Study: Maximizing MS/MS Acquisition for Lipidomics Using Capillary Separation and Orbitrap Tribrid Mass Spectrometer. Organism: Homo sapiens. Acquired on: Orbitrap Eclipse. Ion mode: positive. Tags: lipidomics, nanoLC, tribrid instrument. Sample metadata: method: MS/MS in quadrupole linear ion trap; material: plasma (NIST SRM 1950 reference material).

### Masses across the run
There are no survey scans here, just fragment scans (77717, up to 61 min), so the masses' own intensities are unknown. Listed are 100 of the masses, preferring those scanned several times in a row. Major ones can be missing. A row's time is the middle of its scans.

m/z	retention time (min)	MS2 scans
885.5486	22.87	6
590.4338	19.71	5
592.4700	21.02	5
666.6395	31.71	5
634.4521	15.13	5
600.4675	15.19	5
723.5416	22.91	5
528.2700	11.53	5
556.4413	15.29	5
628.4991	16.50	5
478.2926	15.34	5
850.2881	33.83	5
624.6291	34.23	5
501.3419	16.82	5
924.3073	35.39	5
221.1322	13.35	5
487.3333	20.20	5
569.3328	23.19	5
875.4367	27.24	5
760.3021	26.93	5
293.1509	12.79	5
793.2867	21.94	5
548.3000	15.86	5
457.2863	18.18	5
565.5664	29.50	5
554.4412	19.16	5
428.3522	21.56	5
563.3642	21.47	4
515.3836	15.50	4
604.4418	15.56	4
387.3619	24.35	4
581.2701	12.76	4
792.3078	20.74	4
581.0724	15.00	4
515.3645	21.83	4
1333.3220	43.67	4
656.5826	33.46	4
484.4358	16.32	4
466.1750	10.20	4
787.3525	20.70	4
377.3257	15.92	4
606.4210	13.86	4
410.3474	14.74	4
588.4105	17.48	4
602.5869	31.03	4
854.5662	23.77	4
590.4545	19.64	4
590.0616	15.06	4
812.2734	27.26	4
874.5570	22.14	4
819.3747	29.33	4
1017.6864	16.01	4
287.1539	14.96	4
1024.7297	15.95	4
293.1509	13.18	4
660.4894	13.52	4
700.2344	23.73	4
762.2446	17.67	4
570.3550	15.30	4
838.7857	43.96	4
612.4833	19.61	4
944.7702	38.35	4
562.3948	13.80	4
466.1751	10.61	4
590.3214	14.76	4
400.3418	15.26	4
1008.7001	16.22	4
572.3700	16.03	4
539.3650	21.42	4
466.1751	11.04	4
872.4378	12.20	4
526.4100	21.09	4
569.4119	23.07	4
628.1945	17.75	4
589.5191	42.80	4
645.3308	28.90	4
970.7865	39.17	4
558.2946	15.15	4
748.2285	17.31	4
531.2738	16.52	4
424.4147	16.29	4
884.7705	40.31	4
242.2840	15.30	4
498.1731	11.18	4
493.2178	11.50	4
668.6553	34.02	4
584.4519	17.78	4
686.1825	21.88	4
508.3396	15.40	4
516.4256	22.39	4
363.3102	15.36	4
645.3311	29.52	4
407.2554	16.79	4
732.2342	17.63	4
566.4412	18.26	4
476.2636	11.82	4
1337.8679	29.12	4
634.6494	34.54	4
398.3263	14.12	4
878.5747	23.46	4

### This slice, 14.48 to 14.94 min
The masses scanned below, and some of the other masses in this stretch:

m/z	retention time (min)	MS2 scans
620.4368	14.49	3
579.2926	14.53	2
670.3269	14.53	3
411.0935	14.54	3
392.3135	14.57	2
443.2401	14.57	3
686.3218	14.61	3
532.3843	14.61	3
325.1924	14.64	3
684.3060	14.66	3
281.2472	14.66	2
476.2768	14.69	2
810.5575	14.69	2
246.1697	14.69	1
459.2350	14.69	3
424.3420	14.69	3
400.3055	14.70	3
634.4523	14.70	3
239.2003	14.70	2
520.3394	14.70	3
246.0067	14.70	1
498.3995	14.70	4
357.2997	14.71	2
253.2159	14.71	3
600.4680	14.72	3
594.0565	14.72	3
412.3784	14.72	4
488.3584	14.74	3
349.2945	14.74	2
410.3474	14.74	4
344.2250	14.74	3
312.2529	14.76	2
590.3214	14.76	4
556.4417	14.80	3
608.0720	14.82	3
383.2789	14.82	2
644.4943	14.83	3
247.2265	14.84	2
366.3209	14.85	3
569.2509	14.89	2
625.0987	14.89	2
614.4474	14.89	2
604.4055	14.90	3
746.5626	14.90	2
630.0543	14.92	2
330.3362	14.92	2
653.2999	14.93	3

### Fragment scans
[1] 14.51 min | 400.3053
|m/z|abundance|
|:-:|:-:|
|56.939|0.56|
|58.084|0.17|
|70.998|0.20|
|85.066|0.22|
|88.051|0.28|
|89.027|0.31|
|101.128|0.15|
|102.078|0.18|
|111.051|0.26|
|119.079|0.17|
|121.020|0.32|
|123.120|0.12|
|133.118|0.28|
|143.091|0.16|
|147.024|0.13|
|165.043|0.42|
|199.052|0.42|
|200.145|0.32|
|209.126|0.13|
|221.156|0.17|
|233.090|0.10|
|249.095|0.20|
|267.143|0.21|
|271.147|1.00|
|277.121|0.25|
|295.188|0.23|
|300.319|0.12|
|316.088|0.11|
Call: Tentative composition C22H42NO5+. A better scan would help confirm this. Some main peaks are unassigned, so the spectrum may be mixed.

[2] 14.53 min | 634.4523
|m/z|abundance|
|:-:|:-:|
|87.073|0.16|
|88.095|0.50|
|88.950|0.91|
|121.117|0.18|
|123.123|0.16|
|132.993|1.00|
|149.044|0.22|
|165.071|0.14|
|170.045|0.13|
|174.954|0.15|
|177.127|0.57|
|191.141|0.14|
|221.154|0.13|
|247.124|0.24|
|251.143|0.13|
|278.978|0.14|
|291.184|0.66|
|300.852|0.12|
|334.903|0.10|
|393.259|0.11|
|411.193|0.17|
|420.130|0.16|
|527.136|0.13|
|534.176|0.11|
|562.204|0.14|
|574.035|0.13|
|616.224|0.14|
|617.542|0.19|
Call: Ion formula C33H64NO10+; adduct and structure open. A better scan would help confirm this. Some main peaks are unassigned, so the spectrum may be mixed.

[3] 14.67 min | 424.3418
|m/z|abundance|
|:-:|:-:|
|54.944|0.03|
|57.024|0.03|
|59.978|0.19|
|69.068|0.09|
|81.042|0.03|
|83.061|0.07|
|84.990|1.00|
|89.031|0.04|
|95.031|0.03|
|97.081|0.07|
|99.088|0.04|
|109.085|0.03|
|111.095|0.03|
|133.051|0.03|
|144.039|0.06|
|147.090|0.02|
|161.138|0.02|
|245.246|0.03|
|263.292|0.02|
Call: Ion formula C25H46NO4+; adduct and structure open. A better scan would help confirm this.

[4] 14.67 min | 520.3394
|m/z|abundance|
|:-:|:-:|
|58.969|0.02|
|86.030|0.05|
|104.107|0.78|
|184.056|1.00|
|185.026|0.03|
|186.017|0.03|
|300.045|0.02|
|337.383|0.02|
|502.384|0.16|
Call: Tentative composition C26H51NO7P+.

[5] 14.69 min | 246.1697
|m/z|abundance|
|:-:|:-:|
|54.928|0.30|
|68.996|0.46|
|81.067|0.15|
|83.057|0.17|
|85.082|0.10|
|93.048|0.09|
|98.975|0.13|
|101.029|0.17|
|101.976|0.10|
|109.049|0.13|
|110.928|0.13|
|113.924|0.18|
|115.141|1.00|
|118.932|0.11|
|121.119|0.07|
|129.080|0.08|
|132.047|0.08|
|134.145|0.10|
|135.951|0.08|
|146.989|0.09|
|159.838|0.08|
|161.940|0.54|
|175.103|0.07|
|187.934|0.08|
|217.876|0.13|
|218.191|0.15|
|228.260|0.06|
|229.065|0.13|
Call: Tentative composition C12H24NO4+. Some main peaks are unassigned, so the spectrum may be mixed.

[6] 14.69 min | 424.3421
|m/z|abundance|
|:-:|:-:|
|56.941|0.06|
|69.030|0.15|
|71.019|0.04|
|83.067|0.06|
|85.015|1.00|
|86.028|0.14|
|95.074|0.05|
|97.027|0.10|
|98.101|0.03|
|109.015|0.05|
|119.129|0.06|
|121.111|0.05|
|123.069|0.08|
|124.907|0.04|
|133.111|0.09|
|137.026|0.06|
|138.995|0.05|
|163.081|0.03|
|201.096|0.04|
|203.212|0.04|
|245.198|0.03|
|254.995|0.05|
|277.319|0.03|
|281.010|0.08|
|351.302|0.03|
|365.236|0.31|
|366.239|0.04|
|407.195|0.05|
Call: Tentative composition C25H46NO4+. Confidence 0.57.

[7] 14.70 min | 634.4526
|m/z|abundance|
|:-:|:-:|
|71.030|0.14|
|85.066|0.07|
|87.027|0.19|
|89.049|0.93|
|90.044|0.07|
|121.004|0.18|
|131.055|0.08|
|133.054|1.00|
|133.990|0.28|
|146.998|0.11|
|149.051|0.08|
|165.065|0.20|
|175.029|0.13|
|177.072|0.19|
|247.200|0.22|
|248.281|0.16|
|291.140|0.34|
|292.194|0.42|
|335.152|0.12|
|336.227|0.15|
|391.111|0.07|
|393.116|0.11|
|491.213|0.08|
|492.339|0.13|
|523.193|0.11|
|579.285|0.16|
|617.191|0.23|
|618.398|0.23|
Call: Ion formula C33H64NO10+; adduct and structure open. A better scan would help confirm this. Some main peaks are unassigned, so the spectrum may be mixed.

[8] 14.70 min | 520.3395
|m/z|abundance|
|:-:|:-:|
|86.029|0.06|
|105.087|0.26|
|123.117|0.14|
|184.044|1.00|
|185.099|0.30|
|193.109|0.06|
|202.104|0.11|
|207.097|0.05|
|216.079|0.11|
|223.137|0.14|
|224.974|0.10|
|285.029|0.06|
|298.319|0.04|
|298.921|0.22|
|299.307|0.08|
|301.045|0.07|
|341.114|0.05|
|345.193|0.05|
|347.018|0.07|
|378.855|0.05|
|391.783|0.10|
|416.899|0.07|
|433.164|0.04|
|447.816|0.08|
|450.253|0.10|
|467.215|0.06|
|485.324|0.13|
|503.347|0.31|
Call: Tentative composition C26H51NO7P+.

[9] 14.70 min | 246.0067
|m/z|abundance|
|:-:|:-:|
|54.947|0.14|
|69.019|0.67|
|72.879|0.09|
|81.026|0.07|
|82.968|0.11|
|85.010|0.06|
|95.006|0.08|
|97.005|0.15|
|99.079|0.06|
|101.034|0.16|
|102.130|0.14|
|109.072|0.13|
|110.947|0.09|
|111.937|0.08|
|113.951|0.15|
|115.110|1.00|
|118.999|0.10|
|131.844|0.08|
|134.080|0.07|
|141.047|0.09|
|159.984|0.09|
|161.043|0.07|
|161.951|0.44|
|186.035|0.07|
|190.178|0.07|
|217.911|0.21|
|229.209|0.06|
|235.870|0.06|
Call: Not annotated.

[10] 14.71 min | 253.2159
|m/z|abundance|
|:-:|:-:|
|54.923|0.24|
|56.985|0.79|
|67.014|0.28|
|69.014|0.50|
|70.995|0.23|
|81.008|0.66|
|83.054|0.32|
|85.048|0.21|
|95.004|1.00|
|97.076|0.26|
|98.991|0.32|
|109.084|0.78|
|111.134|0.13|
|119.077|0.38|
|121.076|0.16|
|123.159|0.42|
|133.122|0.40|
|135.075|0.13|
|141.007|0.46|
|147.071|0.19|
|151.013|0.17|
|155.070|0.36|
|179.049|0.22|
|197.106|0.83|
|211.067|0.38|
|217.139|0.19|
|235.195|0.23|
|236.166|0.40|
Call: No annotation.

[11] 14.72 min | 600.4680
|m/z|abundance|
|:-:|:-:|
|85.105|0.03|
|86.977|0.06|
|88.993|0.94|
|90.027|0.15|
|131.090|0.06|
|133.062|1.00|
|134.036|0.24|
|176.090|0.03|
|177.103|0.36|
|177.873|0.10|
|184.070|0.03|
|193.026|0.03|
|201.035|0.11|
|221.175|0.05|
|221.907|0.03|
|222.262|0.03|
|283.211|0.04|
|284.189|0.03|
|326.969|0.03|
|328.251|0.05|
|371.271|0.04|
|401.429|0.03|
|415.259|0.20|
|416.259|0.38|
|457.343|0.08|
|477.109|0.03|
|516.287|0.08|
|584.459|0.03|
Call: Ion formula C30H66NO10+; adduct and structure open. A better scan would help confirm this. Some main peaks are unassigned, so the spectrum may be mixed.

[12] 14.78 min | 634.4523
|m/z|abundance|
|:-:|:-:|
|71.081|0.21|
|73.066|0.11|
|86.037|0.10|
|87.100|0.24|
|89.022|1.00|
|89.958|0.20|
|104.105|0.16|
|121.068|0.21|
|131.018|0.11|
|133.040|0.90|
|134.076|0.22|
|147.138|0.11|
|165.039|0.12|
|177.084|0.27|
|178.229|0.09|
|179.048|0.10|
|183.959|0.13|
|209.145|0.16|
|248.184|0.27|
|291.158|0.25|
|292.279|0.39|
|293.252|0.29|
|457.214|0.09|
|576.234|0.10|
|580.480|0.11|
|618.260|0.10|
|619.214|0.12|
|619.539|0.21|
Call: Ion formula C33H64NO10+; adduct and structure open. A better scan would help confirm this. Some main peaks are unassigned, so the spectrum may be mixed.

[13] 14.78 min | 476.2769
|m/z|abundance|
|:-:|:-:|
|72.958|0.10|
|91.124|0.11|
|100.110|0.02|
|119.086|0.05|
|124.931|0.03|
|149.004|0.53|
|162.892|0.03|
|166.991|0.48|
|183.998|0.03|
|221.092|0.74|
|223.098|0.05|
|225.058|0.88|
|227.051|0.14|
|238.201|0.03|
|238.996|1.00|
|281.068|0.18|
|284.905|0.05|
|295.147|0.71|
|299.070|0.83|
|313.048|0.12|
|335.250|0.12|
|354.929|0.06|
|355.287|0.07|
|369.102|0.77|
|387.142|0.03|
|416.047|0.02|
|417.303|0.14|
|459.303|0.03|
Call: Likely siloxane background ion. A better scan would help confirm this. Confidence 0.93.

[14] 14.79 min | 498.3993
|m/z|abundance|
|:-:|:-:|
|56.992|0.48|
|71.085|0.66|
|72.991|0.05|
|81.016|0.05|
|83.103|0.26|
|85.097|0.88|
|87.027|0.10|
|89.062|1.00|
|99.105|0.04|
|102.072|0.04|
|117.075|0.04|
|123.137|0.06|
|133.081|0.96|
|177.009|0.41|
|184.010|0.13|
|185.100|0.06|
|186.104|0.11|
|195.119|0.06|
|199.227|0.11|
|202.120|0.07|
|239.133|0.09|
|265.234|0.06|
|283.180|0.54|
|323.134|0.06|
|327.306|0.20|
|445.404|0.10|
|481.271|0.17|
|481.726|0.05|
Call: Tentative composition C25H56NO8+. Some main peaks are unassigned, so the spectrum may be mixed.

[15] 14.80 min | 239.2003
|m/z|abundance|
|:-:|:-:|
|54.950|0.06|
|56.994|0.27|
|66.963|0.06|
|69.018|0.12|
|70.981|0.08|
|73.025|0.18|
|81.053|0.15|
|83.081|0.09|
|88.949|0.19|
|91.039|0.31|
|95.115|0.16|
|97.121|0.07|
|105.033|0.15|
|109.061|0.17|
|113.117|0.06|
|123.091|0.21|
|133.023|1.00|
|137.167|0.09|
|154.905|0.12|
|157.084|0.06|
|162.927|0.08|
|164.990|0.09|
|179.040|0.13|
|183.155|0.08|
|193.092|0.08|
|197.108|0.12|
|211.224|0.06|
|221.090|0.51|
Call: Tentative composition C15H27O2+. A better scan would help confirm this. Some main peaks are unassigned, so the spectrum may be mixed.

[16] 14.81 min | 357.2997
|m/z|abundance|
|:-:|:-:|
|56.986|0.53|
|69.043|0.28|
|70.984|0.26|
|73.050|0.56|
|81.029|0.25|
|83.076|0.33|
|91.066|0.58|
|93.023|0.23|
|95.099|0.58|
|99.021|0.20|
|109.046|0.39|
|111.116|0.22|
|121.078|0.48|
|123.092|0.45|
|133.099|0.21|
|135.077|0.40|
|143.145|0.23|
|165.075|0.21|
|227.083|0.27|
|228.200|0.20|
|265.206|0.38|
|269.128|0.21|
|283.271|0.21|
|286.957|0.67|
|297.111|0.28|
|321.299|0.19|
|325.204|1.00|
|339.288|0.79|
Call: Tentative composition C21H41O4+. Some main peaks are unassigned, so the spectrum may be mixed.

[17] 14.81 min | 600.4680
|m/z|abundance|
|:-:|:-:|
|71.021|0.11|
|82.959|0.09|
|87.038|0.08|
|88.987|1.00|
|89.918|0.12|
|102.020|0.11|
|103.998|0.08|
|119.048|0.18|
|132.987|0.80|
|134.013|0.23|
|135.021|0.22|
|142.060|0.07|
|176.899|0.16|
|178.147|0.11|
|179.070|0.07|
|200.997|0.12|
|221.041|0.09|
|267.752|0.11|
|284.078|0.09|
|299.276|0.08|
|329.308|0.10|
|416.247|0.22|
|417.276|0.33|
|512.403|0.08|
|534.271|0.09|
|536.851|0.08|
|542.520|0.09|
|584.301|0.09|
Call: Ion formula C30H66NO10+; adduct and structure open. A better scan would help confirm this. Some main peaks are unassigned, so the spectrum may be mixed.

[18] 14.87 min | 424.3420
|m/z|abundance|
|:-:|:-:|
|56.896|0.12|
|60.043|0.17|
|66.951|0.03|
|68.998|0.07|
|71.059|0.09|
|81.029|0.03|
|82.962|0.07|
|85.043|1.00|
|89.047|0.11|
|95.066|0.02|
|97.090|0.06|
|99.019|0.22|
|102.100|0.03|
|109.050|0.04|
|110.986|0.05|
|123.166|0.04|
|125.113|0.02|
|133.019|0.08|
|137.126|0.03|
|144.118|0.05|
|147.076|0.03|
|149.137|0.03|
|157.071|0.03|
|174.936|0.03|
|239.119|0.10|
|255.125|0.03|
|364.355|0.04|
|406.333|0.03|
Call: Tentative composition C25H46NO4+.

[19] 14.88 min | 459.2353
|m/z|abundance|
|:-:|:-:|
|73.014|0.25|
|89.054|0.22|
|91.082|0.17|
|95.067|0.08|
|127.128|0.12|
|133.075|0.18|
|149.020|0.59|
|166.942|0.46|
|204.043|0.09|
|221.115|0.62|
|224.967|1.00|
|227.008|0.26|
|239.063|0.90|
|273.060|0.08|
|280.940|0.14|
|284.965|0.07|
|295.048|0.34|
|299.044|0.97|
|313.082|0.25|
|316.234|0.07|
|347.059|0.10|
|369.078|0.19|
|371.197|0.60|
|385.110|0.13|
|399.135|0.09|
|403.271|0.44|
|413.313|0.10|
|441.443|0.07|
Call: Tentative composition C24H36NaO7+. Some main peaks are unassigned, so the spectrum may be mixed.

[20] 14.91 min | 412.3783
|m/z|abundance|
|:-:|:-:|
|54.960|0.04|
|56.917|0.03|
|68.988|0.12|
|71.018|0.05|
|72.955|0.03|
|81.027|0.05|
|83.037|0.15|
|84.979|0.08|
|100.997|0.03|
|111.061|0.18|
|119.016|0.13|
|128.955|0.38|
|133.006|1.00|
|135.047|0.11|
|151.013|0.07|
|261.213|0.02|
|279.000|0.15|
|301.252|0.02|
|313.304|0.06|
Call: Ion formula C25H50NO3+; adduct and structure open. A better scan would help confirm this. Some main peaks are unassigned, so the spectrum may be mixed.

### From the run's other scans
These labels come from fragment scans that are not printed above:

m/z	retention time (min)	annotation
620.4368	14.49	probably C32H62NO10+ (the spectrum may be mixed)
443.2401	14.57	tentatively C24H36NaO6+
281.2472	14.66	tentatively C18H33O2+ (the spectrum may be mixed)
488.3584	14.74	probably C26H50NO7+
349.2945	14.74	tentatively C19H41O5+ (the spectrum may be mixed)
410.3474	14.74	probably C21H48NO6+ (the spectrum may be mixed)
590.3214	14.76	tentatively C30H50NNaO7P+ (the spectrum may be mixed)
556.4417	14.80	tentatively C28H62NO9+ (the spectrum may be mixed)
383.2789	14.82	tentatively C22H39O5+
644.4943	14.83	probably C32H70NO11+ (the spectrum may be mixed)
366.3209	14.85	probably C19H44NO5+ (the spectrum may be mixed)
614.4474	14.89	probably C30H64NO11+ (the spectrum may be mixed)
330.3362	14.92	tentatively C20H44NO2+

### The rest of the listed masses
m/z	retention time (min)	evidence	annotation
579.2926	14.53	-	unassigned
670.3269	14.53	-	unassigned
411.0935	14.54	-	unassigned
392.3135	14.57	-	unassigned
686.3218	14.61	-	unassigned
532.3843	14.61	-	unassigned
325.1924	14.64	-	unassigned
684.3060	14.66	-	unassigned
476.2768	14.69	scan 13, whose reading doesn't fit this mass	unassigned
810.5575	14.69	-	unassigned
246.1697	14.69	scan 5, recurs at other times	tentatively C12H24NO4+ (the spectrum may be mixed) (perhaps background, or a peak's tail)
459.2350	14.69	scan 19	tentatively C24H36NaO7+ (the spectrum may be mixed)
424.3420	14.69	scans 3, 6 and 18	probably C25H46NO4+
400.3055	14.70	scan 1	tentatively C22H42NO5+ (the spectrum may be mixed)
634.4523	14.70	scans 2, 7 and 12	probably C33H64NO10+ (the spectrum may be mixed)
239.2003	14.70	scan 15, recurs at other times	tentatively C15H27O2+ (the spectrum may be mixed) (perhaps background, or a peak's tail)
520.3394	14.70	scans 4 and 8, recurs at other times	tentatively C26H51NO7P+ (perhaps background, or a peak's tail)
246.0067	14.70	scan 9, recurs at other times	unassigned (perhaps background, or a peak's tail)
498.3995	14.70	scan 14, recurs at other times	tentatively C25H56NO8+ (the spectrum may be mixed) (perhaps background, or a peak's tail)
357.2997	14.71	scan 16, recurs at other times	tentatively C21H41O4+ (the spectrum may be mixed) (perhaps background, or a peak's tail)
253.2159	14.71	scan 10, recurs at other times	unassigned (perhaps background, or a peak's tail)
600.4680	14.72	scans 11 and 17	probably C30H66NO10+ (the spectrum may be mixed)
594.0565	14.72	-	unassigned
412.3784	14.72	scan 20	probably C25H50NO3+ (the spectrum may be mixed)
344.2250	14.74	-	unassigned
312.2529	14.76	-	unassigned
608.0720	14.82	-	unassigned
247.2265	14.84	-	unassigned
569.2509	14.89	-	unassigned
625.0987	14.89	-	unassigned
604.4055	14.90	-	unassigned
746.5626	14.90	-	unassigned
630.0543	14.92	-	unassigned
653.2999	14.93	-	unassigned